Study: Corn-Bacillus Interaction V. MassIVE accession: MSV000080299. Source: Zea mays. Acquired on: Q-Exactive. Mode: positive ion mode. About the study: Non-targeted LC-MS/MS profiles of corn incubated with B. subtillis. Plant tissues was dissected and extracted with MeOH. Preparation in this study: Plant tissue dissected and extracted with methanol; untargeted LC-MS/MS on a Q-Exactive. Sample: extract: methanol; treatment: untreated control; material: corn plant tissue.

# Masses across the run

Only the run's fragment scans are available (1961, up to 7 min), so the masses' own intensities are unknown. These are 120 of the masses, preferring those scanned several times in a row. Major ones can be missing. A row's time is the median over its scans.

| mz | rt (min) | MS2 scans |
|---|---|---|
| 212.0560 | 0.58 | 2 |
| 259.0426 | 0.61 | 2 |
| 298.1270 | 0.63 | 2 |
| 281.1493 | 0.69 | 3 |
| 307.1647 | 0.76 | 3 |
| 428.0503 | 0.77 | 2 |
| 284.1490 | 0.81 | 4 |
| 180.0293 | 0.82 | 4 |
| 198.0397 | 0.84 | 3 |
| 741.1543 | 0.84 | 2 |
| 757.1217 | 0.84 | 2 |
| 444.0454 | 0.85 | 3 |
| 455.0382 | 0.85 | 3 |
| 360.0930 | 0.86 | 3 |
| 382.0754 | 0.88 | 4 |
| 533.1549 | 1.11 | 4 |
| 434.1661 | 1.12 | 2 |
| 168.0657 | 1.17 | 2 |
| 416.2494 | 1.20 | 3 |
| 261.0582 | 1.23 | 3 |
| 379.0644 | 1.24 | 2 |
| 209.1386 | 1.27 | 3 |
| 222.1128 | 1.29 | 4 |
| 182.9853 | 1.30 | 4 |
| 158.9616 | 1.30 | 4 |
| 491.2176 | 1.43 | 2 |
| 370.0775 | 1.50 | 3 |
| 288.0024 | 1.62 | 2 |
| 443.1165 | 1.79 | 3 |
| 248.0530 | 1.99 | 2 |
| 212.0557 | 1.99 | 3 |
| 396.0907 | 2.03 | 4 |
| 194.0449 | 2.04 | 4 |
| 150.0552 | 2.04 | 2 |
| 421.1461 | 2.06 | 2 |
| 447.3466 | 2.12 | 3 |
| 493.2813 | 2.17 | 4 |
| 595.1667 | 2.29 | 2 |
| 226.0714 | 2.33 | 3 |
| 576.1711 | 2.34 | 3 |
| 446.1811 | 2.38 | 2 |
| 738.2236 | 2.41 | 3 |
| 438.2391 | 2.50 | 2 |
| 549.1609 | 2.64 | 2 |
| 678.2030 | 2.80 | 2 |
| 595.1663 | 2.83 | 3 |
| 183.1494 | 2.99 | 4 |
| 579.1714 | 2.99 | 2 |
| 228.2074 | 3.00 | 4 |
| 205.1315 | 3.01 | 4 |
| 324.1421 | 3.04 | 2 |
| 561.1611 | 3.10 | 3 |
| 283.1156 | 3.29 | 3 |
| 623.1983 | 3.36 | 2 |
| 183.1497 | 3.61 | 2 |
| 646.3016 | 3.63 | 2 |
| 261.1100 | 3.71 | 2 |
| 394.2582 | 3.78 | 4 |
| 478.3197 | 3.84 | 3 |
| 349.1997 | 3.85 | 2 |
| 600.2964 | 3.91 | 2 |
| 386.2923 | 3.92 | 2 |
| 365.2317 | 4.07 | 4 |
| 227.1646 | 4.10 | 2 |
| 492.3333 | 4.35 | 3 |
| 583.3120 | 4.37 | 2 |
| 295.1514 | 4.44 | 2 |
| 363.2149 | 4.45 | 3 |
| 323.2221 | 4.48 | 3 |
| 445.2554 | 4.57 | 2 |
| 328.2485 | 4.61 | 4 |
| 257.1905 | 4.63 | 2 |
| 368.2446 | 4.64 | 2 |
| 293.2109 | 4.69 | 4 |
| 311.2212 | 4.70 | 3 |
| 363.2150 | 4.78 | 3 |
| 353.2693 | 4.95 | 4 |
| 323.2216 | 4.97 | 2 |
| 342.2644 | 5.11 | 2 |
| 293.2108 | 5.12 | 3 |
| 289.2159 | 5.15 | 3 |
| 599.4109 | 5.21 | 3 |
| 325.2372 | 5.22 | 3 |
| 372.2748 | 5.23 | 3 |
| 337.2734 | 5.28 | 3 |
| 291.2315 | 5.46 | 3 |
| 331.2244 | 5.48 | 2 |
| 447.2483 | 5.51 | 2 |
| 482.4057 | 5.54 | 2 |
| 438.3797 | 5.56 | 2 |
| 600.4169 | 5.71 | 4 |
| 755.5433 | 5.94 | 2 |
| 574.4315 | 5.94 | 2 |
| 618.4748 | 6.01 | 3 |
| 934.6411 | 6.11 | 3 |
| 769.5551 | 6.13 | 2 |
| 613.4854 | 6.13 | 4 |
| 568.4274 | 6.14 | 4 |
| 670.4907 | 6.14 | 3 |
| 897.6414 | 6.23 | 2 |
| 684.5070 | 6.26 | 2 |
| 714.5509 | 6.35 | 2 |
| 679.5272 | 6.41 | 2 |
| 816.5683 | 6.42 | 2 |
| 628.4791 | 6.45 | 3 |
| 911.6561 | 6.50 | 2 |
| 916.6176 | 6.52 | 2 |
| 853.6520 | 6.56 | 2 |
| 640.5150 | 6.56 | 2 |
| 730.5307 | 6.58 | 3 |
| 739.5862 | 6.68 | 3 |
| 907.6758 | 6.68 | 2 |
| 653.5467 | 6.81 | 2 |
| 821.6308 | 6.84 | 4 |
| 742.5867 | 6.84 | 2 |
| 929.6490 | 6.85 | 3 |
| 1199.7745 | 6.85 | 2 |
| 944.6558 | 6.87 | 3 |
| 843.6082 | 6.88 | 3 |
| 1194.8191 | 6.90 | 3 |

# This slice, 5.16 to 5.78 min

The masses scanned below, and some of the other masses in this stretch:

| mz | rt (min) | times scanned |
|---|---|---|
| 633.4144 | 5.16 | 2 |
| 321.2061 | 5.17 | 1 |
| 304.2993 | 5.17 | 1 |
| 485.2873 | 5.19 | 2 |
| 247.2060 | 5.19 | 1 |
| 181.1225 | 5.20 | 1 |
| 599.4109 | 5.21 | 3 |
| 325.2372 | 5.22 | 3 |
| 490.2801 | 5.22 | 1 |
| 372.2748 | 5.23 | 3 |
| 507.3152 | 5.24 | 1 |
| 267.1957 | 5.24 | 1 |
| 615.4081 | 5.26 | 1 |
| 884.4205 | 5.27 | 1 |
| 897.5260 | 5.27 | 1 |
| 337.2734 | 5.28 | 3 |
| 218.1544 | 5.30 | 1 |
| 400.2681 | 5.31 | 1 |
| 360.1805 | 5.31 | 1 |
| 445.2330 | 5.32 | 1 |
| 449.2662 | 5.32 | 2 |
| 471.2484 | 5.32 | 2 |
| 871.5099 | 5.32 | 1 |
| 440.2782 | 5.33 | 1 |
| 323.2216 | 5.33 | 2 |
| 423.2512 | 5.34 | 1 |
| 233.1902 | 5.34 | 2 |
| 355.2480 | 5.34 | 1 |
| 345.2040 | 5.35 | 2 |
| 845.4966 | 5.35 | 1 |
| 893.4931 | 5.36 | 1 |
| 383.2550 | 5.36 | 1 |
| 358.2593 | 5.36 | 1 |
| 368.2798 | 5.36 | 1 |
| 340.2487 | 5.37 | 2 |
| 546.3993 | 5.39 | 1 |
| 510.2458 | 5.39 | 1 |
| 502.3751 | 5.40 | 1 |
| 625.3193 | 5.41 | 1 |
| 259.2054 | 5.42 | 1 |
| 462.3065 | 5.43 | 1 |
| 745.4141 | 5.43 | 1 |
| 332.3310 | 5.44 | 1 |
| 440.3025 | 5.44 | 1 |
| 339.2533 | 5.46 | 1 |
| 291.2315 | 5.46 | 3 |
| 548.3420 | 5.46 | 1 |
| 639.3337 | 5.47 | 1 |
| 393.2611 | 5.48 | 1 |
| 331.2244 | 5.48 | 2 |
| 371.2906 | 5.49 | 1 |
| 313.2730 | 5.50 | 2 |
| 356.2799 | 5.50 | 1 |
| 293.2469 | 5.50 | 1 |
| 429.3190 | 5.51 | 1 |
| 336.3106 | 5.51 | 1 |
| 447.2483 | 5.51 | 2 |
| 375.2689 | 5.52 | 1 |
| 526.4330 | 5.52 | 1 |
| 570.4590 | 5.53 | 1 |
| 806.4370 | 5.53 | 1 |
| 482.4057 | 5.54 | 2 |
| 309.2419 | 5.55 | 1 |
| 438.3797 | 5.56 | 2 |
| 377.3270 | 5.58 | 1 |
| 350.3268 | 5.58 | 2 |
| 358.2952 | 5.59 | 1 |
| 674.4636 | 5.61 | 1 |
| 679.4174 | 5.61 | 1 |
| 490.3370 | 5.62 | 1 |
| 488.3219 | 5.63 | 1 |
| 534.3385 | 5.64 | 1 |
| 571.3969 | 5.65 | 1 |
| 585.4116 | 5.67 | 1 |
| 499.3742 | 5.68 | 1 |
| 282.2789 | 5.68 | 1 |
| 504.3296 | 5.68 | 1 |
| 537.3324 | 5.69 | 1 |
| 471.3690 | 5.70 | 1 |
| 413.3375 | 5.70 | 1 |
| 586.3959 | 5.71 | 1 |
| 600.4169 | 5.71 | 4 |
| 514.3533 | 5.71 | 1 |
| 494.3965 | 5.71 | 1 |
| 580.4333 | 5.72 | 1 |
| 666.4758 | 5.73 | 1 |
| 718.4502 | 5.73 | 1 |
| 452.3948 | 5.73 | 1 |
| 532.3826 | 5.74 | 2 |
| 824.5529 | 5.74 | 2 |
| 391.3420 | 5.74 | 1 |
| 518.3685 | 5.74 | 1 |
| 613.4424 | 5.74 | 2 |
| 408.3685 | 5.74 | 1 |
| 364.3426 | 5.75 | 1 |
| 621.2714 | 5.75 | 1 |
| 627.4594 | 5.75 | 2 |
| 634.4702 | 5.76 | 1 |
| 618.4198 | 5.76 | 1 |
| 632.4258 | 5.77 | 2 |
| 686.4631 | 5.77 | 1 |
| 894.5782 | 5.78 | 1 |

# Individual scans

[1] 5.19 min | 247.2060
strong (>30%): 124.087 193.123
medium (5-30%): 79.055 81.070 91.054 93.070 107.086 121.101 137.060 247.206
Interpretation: Composition C17H27O+; not identified further. Some main peaks are unassigned, so the spectrum may be mixed.

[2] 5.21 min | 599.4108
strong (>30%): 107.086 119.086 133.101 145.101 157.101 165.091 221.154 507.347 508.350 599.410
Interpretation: Composition C40H55O4+; not identified further. Confidence 0.99. Likely class: Prenol lipids.
Peak assignments: 107.086 C8H11+; 119.086 C9H11+; 133.101 C10H13+; 145.101 C11H13+; 157.101 C12H13+; 165.091 C10H13O2+; 221.154 C14H21O2+; 507.347 C33H47O4+ loss of C7H8; 599.410 C40H55O4+ precursor

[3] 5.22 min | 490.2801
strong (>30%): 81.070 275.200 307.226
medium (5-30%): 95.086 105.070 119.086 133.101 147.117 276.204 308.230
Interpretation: Ion formula probably C27H40NO7+. Confidence 0.63.
Peak assignments: 81.070 C6H9+; 95.086 C7H11+; 105.070 C8H9+; 119.086 C9H11+; 133.101 C10H13+; 147.117 C11H15+; 275.200 C18H27O2+; 307.226 C19H31O3+ loss of C8H9NO4

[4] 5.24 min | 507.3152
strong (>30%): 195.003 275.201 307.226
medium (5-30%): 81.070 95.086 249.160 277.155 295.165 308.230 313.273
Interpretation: Low-mass fragments fit 95.086 C7H11+, 81.070 C6H9+. No confident formula. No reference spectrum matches.

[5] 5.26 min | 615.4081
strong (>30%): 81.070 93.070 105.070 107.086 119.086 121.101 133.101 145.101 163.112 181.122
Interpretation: Ion formula probably C40H55O5+. Confidence 0.68.
Peak assignments: 81.070 C6H9+; 93.070 C7H9+; 105.070 C8H9+; 107.086 C8H11+; 119.086 C9H11+; 121.101 C9H13+; 133.101 C10H13+; 145.101 C11H13+; 163.112 C11H15O+; 181.122 C11H17O2+

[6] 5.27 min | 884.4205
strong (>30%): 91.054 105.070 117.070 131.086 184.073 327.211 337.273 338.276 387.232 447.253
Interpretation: Low-mass fragments fit 131.086 C10H11+, 117.070 C9H9+, 105.070 C8H9+, 91.054 C7H7+. Often a marker: 91.054 (benzyl or tropylium); isomers are possible. No confident formula. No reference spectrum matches.

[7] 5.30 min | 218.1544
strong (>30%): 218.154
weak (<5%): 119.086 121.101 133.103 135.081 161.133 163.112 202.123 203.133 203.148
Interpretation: C14H20NO+; most likely C14H19NO as [M+H]+. No structure assigned. Confidence 0.76.
Peak assignments: 119.086 C9H11+ loss of C5H9NO; 121.101 C9H13+ loss of C5H7NO; 135.081 C9H11O+ loss of C5H9N; 161.133 C12H17+ loss of C2H3NO; 163.112 C11H15O+ loss of C3H5N; 202.123 C13H16NO+ loss of CH4; 218.154 C14H20NO+ precursor

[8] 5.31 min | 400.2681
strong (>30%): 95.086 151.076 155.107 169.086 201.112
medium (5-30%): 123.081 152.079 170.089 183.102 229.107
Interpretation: Low-mass fragments fit 95.086 C7H11+. Formula candidates: C21H38NO6+ 0.26. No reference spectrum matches.

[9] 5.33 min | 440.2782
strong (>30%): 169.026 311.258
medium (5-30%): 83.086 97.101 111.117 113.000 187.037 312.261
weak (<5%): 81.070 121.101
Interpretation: C20H43NO7P+; most likely C20H39O7P as [M+NH4]+. No structure assigned. Confidence 0.93.
Peak assignments: 81.070 C6H9+; 83.086 C6H11+; 97.101 C7H13+; 111.117 C8H15+; 113.000 CH6O4P+; 121.101 C9H13+; 169.026 C4H10O5P+; 187.037 C4H12O6P+; 311.258 C19H35O3+
Structure candidates for C20H39O7P [M+NH4]+, most likely first: CCCCCCC=CCCCCCCCC(=O)OCC(O)COP(=O)(O)OC (in silico) 0.19; not listed 0.81

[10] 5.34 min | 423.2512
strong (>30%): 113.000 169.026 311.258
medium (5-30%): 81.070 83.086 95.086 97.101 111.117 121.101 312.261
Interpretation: Appears at about the same time as scan 9, and the two masses fit one molecule, C20H39O7P, as [M+NH4]+ there and [M+H]+ here. So this ion is probably C20H40O7P+.
Peak assignments: 81.070 C6H9+; 83.086 C6H11+; 95.086 C7H11+; 97.101 C7H13+; 111.117 C8H15+; 113.000 CH6O4P+; 121.101 C9H13+; 169.026 C4H10O5P+; 311.258 C19H35O3+ loss of CH5O4P
Structure candidates for C20H39O7P [M+H]+, most likely first: CCCCCCC=CCCCCCCCC(=O)OCC(O)COP(=O)(O)OC (in silico) 0.18; not listed 0.82

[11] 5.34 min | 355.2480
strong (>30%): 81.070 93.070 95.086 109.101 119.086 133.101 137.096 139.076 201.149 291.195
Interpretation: Composition C20H35O5+; not identified further. Confidence 1.00.
Peak assignments: 81.070 C6H9+; 93.070 C7H9+; 95.086 C7H11+; 109.101 C8H13+; 119.086 C9H11+; 133.101 C10H13+; 137.096 C9H13O+; 139.076 C8H11O2+; 201.149 C11H21O3+ loss of C9H14O2; 291.195 C18H27O3+

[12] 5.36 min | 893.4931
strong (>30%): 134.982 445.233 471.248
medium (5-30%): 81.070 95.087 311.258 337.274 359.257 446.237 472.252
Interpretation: Low-mass fragments fit 95.087 C7H11+, 81.070 C6H9+. No confident formula. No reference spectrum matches.

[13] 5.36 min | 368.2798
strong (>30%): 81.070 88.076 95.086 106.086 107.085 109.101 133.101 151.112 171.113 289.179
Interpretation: Composition C21H38NO4+; not identified further. Confidence 1.00.
Peak assignments: 81.070 C6H9+; 95.086 C7H11+; 107.085 C8H11+; 109.101 C8H13+; 133.101 C10H13+; 151.112 C10H15O+

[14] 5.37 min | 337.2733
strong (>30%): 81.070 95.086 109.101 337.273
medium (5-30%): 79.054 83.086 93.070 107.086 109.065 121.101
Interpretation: Composition C21H37O3+; not identified further. Confidence 1.00.
Peak assignments: 79.054 C6H7+; 81.070 C6H9+; 83.086 C6H11+; 93.070 C7H9+; 95.086 C7H11+; 107.086 C8H11+; 109.065 C7H9O+; 109.101 C8H13+; 121.101 C9H13+; 337.273 C21H37O3+ precursor

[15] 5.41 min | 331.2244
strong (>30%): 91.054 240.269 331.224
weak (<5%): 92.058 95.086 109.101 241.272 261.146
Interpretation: Composition C19H32NaO3+; not identified further. This ion alone may not settle the call. Confidence 0.95.
Peak assignments: 91.054 C7H7+; 331.224 C19H32NaO3+ precursor

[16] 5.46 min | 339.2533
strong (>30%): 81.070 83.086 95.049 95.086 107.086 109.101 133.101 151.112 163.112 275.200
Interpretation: C20H35O4+; most likely C20H34O4 as [M+H]+. No structure assigned. Confidence 0.87.
Peak assignments: 81.070 C6H9+; 83.086 C6H11+; 95.049 C6H7O+; 95.086 C7H11+; 107.086 C8H11+; 109.101 C8H13+; 133.101 C10H13+; 151.112 C10H15O+ loss of C10H20O3; 163.112 C11H15O+ loss of C9H20O3; 275.200 C18H27O2+

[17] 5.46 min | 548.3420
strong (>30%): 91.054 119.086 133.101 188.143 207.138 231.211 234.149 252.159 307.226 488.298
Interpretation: Ion formula probably C27H50NO10+. A better scan would help confirm this. Confidence 0.71.
Peak assignments: 91.054 C7H7+; 119.086 C9H11+; 133.101 C10H13+; 188.143 C13H18N+; 207.138 C13H19O2+; 231.211 C17H27+; 234.149 C14H20NO2+; 252.159 C14H22NO3+; 307.226 C19H31O3+; 488.298 C25H44O9+•

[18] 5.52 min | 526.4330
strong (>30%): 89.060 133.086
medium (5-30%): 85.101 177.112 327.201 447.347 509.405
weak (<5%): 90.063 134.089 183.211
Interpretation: C27H60NO8+; most likely C27H56O8 as [M+NH4]+. No structure assigned. Confidence 0.96. Likely class: Organooxygen compounds.
Peak assignments: 85.101 C6H13+; 183.211 C13H27+; 327.201 C14H31O8+ loss of C13H29N; 509.405 C27H57O8+ loss of NH3
Structure candidates for C27H56O8 [M+NH4]+, most likely first: CCCCCCCCCCCCCOCCOCCOCCOCCOCCOCCOCCO 0.19; CCCCCCCCCCCC(C)OCCOCCOCCOCCOCCOCCOCCO (in silico) 0.10; not listed 0.71

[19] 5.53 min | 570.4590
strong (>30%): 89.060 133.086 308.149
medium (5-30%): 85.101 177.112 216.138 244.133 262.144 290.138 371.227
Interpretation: C29H64NO9+; most likely C29H60O9 as [M+NH4]+. No structure assigned. Confidence 0.94.
Peak assignments: 85.101 C6H13+; 89.060 C4H9O2+; 133.086 C6H13O3+; 177.112 C8H17O4+; 216.138 C14H18NO+; 371.227 C16H35O9+ loss of C13H29N
Structure candidates for C29H60O9 [M+NH4]+, most likely first: CCCCCCCCCCCCCOCCOCCOCCOCCOCCOCCOCCOCCO 0.11; CCCCCCCCCCCC(C)OCCOCCOCCOCCOCCOCCOCCOCCO 0.08; not listed 0.81

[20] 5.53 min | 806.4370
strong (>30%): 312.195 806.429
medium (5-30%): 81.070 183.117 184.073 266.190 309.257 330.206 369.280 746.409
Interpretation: Low-mass fragments fit 81.070 C6H9+. No confident formula. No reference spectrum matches.

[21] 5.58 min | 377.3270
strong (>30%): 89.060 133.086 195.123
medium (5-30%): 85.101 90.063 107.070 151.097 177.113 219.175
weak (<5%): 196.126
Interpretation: C21H45O5+; most likely C21H44O5 as [M+H]+. No structure assigned. Confidence 0.97. Likely class: Organooxygen compounds.
Peak assignments: 85.101 C6H13+; 107.070 C4H11O3+; 151.097 C6H15O4+; 195.123 C8H19O5+ loss of C13H26
Structure candidates for C21H44O5 [M+H]+, most likely first: 2-[2-[2-(2-tridecoxyethoxy)ethoxy]ethoxy]ethanol, CCCCCCCCCCCCCOCCOCCOCCOCCO 0.43; 2-[2-[2-[2-(11-methyldodecoxy)ethoxy]ethoxy]ethoxy]ethanol, CC(C)CCCCCCCCCCOCCOCCOCCOCCO 0.05; not listed 0.52

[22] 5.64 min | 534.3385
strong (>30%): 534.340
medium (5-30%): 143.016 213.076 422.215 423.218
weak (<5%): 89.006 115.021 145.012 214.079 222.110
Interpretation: No confident formula. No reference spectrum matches.

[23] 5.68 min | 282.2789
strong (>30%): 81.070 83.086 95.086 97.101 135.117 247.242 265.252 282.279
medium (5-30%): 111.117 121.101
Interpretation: Composition C18H36NO+; not identified further. Confidence 1.00. Likely class: Fatty Acyls.
Peak assignments: 81.070 C6H9+; 83.086 C6H11+ loss of C12H25NO; 95.086 C7H11+ loss of C11H25NO; 97.101 C7H13+ loss of C11H23NO; 111.117 C8H15+ loss of C10H21NO; 121.101 C9H13+; 135.117 C10H15+; 247.242 C18H31+ loss of H2O + NH3; 265.252 C18H33O+ loss of NH3; 282.279 C18H36NO+ precursor

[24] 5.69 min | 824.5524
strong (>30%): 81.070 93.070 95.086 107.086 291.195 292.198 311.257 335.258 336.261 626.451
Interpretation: Low-mass fragments fit 107.086 C8H11+, 95.086 C7H11+, 93.070 C7H9+, 81.070 C6H9+. No confident formula. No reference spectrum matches.

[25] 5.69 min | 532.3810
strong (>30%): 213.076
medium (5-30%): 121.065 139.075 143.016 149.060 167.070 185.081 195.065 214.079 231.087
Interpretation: Ion formula probably C26H55NNaO8+. This ion alone may not settle the call. Confidence 0.79.
Peak assignments: 121.065 C8H9O+; 139.075 C8H11O2+; 149.060 C9H9O2+; 167.070 C9H11O3+; 185.081 C9H13O4+; 195.065 C10H11O4+; 213.076 C10H13O5+; 231.087 C10H15O6+

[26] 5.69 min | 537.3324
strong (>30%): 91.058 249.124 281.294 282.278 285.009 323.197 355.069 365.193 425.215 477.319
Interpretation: No confident formula. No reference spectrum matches.

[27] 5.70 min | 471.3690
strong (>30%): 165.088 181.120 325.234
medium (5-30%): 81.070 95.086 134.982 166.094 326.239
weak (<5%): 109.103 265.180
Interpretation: Low-mass fragments fit 95.086 C7H11+, 81.070 C6H9+. No confident formula. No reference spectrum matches.

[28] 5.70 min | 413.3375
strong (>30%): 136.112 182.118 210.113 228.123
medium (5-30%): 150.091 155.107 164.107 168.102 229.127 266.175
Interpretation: Ion formula probably C23H45N2O4+. Confidence 0.78.
Peak assignments: 136.112 C9H14N+; 150.091 C9H12NO+; 155.107 C9H15O2+; 164.107 C10H14NO+; 168.102 C9H14NO2+; 182.118 C10H16NO2+; 210.113 C11H16NO3+; 228.123 C11H18NO4+ loss of C12H27N

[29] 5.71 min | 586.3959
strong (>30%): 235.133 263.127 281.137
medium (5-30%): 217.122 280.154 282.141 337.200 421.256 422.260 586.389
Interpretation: No confident formula. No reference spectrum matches.

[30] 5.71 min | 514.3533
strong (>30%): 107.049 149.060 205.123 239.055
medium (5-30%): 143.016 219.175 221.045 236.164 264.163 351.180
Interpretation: Composition C31H48NO5+; not identified further. A better scan would help confirm this. Confidence 0.91.
Peak assignments: 107.049 C7H7O+; 149.060 C9H9O2+; 205.123 C13H17O2+; 219.175 C15H23O+; 221.045 C11H9O5+; 236.164 C14H22NO2+

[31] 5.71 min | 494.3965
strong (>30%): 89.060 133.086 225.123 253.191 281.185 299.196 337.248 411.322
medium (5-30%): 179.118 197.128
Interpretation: Low-mass fragments fit 89.060 C4H9O2+. Often a marker: 89.060 (polyethylene glycol unit); isomers are possible. No confident formula. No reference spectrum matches.

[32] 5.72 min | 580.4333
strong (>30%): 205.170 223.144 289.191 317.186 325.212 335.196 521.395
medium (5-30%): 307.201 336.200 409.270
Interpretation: Formula candidates: C32H58N3O6+ 0.09. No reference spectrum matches.

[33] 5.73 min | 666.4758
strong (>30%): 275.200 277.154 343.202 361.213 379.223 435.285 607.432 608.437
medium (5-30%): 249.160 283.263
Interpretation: No confident formula. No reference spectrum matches.

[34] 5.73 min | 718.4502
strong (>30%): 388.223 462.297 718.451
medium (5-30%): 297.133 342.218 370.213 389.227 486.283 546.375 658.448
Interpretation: No confident formula. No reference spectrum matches.

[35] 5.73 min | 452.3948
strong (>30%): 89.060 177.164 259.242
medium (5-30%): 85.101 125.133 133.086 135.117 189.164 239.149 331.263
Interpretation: C24H54NO6+; most likely C24H50O6 as [M+NH4]+. No structure assigned. Confidence 0.75.
Peak assignments: 85.101 C6H13+; 125.133 C9H17+; 135.117 C10H15+; 177.164 C13H21+; 189.164 C14H21+; 239.149 C10H23O6+
Structure candidates for C24H50O6 [M+NH4]+, most likely first: CCCCCCCCCCCCCCOCCOCCOCCOCCOCCO 0.38; not listed 0.62

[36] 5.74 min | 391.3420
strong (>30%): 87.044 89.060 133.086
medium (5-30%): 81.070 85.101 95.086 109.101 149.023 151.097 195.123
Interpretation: Tentatively 2-[2-[2-(2-tetradecoxyethoxy)ethoxy]ethoxy]ethanol, CCCCCCCCCCCCCCOCCOCCOCCOCCO or a related isomer (C22H46O5, [M+H]+). Confidence 0.50. Likely class: Organooxygen compounds.
Peak assignments: 81.070 C6H9+; 85.101 C6H13+; 87.044 C4H7O2+; 95.086 C7H11+; 109.101 C8H13+; 151.097 C6H15O4+; 195.123 C8H19O5+ loss of C14H28
Structure candidates for C22H46O5 [M+H]+, most likely first: 2-[2-[2-(2-tetradecoxyethoxy)ethoxy]ethoxy]ethanol, CCCCCCCCCCCCCCOCCOCCOCCOCCO 0.37; not listed 0.63

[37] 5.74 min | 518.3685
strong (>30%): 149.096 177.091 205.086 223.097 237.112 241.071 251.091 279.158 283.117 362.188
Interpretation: C27H52NO8+; most likely C27H48O8 as [M+NH4]+. No structure assigned. Confidence 0.91.
Peak assignments: 149.096 C10H13O+; 177.091 C11H13O2+; 205.086 C12H13O3+; 223.097 C12H15O4+; 237.112 C13H17O4+; 241.071 C11H13O6+; 251.091 C13H15O5+; 279.158 C16H23O4+; 283.117 C14H19O6+

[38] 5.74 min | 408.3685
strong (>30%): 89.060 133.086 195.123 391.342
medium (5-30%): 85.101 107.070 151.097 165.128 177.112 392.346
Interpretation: Comes out with scan 36, and together they fit one molecule, C22H46O5, as [M+H]+ there and [M+NH4]+ here. Tentatively 2-[2-[2-(2-tetradecoxyethoxy)ethoxy]ethoxy]ethanol, CCCCCCCCCCCCCCOCCOCCOCCOCCO or a related isomer (C22H46O5, [M+NH4]+). Confidence 0.68. Likely class: Organooxygen compounds.
Peak assignments: 85.101 C6H13+; 107.070 C4H11O3+; 151.097 C6H15O4+; 165.128 C11H17O+; 195.123 C8H19O5+; 391.342 C22H47O5+ loss of NH3

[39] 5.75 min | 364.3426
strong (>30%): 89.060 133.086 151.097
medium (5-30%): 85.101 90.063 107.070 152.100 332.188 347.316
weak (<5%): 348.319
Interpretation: Tentatively 2-[2-(2-tetradecoxyethoxy)ethoxy]ethanol, CCCCCCCCCCCCCCOCCOCCOCCO or a related isomer (C20H42O4, [M+NH4]+). Confidence 0.60.
Peak assignments: 85.101 C6H13+; 107.070 C4H11O3+; 151.097 C6H15O4+; 347.316 C20H43O4+ loss of NH3

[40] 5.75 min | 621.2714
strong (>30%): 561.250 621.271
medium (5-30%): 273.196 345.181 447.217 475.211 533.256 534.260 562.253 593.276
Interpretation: Losses from the precursor: CO to 593.276, C2H4O2 to 561.250, C6H10O4 to 475.211. No confident formula. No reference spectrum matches.

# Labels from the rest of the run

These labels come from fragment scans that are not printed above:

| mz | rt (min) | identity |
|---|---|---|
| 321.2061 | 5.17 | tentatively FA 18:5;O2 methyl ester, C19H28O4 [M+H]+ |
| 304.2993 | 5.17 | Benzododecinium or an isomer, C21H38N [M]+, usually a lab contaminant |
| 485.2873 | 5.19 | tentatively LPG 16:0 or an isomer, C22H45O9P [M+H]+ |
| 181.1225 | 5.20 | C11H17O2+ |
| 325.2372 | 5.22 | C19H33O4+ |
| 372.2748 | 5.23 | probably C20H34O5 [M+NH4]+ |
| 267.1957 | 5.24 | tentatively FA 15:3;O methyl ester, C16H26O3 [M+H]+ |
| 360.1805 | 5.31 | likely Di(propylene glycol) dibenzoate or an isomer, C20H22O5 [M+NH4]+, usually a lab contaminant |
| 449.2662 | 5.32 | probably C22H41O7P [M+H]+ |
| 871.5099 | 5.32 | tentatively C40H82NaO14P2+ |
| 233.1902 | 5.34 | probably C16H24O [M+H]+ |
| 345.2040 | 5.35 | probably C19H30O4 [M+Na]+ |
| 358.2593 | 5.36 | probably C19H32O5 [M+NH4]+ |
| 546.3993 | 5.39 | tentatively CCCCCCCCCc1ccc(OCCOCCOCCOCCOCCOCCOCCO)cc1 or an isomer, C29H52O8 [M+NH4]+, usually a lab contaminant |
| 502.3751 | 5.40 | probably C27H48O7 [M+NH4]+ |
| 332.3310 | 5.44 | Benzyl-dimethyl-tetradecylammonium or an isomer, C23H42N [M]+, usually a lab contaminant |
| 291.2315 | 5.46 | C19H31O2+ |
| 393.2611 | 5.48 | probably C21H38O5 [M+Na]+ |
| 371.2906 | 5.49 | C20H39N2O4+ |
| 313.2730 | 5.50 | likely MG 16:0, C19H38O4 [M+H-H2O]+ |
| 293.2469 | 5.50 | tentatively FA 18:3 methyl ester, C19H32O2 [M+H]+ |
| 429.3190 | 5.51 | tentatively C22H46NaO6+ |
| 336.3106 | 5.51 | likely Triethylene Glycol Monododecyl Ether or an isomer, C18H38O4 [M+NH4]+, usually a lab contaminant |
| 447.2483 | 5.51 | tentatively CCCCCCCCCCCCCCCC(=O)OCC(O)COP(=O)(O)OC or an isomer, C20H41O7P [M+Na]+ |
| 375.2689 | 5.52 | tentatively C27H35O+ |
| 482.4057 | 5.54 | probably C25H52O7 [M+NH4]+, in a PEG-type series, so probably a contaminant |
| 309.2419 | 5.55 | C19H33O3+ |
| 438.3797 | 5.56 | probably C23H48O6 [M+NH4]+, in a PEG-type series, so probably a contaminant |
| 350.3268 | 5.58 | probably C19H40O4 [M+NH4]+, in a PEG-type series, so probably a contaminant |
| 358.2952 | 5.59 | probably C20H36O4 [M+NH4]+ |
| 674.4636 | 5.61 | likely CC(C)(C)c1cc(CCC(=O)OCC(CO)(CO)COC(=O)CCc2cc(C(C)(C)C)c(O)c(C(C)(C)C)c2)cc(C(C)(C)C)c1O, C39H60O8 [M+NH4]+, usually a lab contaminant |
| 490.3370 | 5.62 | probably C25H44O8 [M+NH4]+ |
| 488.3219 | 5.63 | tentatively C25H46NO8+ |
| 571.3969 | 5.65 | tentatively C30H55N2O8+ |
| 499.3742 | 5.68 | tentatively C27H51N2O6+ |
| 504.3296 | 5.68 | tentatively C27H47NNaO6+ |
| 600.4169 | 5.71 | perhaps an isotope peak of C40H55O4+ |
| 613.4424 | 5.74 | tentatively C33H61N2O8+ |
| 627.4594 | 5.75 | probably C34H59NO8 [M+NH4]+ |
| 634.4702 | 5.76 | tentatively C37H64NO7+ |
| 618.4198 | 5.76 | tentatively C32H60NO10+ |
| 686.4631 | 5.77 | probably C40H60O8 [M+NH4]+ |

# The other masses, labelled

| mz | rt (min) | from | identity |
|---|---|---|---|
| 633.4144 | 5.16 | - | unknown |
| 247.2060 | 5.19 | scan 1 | probably C17H27O+ (the spectrum may be mixed) |
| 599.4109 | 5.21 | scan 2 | C40H55O4+ |
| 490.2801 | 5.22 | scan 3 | tentatively C27H40NO7+ |
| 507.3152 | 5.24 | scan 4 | unknown |
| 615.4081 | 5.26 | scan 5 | tentatively C40H55O5+ |
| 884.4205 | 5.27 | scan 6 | unknown |
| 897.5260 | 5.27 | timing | probably [2M+H]+ of the molecule that gives 449.2662 (C22H41O7P) |
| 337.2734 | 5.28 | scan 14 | C21H37O3+ |
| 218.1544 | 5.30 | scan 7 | probably C14H19NO [M+H]+ |
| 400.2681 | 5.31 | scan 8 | unknown |
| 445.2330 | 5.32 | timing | probably [M+Na]+ of the molecule that gives 423.2512 (C20H39O7P) |
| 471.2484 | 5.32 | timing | probably [M+Na]+ of the molecule that gives 449.2662 (C22H41O7P) |
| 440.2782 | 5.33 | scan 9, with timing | probably [M+NH4]+ of the molecule that gives 423.2512 (C20H39O7P) |
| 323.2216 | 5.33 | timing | probably [M+H]+ of the molecule that gives 345.2040 (C19H30O4) |
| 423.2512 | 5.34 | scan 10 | probably C20H39O7P [M+H]+ |
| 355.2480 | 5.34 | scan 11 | C20H35O5+ |
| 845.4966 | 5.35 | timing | probably [2M+H]+ of the molecule that gives 423.2512 (C20H39O7P) |
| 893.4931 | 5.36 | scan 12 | unknown |
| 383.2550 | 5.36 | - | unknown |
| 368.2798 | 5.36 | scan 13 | C21H38NO4+ |
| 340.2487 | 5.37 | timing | probably [M+NH4]+ of the molecule that gives 345.2040 (C19H30O4) |
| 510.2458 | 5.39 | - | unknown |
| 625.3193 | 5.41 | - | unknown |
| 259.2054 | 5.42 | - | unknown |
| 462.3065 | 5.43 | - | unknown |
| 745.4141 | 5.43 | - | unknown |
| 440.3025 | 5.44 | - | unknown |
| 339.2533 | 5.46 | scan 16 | probably C20H34O4 [M+H]+ |
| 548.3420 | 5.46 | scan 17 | tentatively C27H50NO10+ |
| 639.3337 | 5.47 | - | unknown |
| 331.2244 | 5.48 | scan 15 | probably C19H32NaO3+ |
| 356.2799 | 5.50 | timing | probably [M+NH4]+ of the molecule that gives 339.2533 (C20H34O4) |
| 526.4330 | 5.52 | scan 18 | probably C27H56O8 [M+NH4]+, in a PEG-type series, so probably a contaminant |
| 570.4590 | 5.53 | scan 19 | probably C29H60O9 [M+NH4]+, in a PEG-type series, so probably a contaminant |
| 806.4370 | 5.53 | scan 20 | unknown |
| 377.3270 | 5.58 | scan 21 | probably C21H44O5 [M+H]+ |
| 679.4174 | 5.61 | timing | probably [M+Na]+ of the molecule that gives 674.4636 (C39H60O8), usually a lab contaminant |
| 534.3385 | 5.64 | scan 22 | unknown |
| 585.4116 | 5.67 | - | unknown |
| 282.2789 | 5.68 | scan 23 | C18H36NO+ |
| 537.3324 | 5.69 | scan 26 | unknown |
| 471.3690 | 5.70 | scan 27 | unknown |
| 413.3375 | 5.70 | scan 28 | tentatively C23H45N2O4+ |
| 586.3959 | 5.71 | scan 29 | unknown |
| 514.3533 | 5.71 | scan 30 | probably C31H48NO5+ |
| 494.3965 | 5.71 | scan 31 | unknown |
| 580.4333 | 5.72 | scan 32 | unknown |
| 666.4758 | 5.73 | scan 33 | unknown |
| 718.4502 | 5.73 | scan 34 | unknown |
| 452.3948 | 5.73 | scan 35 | probably C24H50O6 [M+NH4]+ |
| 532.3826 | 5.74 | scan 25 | tentatively C26H55NNaO8+ |
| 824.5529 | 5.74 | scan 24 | unknown |
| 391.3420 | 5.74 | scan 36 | tentatively 2-[2-[2-(2-tetradecoxyethoxy)ethoxy]ethoxy]ethanol or an isomer, C22H46O5 [M+H]+, usually a lab contaminant |
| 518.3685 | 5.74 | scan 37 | probably C27H48O8 [M+NH4]+ |
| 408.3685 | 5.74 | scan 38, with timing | probably [M+NH4]+ of the molecule that gives 391.3420 (C22H46O5), usually a lab contaminant |
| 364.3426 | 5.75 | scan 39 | tentatively 2-[2-(2-tetradecoxyethoxy)ethoxy]ethanol or an isomer, C20H42O4 [M+NH4]+, usually a lab contaminant |
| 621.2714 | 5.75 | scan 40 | unknown |
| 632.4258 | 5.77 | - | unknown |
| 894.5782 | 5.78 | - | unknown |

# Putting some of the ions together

- At 5.32 min, 3 masses probably come from one molecule, C22H41O7P: 449.2662 [M+H]+, 471.2484 [M+Na]+ and 897.5260 [2M+H]+.
- At 5.34 min, 4 masses probably come from one molecule, C20H39O7P: 423.2512 [M+H]+, 445.2330 [M+Na]+, 440.2782 [M+NH4]+ and 845.4966 [2M+H]+.
- At 5.35 min, 3 masses probably come from one molecule, C19H30O4: 345.2040 [M+Na]+, 323.2216 [M+H]+ and 340.2487 [M+NH4]+.
- At 5.46 min, 2 masses probably come from one molecule, C20H34O4: 339.2533 [M+H]+ and 356.2799 [M+NH4]+.
- At 5.61 min, 2 masses probably come from one molecule, likely CC(C)(C)c1cc(CCC(=O)OCC(CO)(CO)COC(=O)CCc2cc(C(C)(C)C)c(O)c(C(C)(C)C)c2)cc(C(C)(C)C)c1O (C39H60O8), usually a lab contaminant: 674.4636 [M+NH4]+ and 679.4174 [M+Na]+.
- At 5.74 min, 2 masses probably come from one molecule, tentatively 2-[2-[2-(2-tetradecoxyethoxy)ethoxy]ethoxy]ethanol or an isomer (C22H46O5), usually a lab contaminant: 391.3420 [M+H]+ and 408.3685 [M+NH4]+.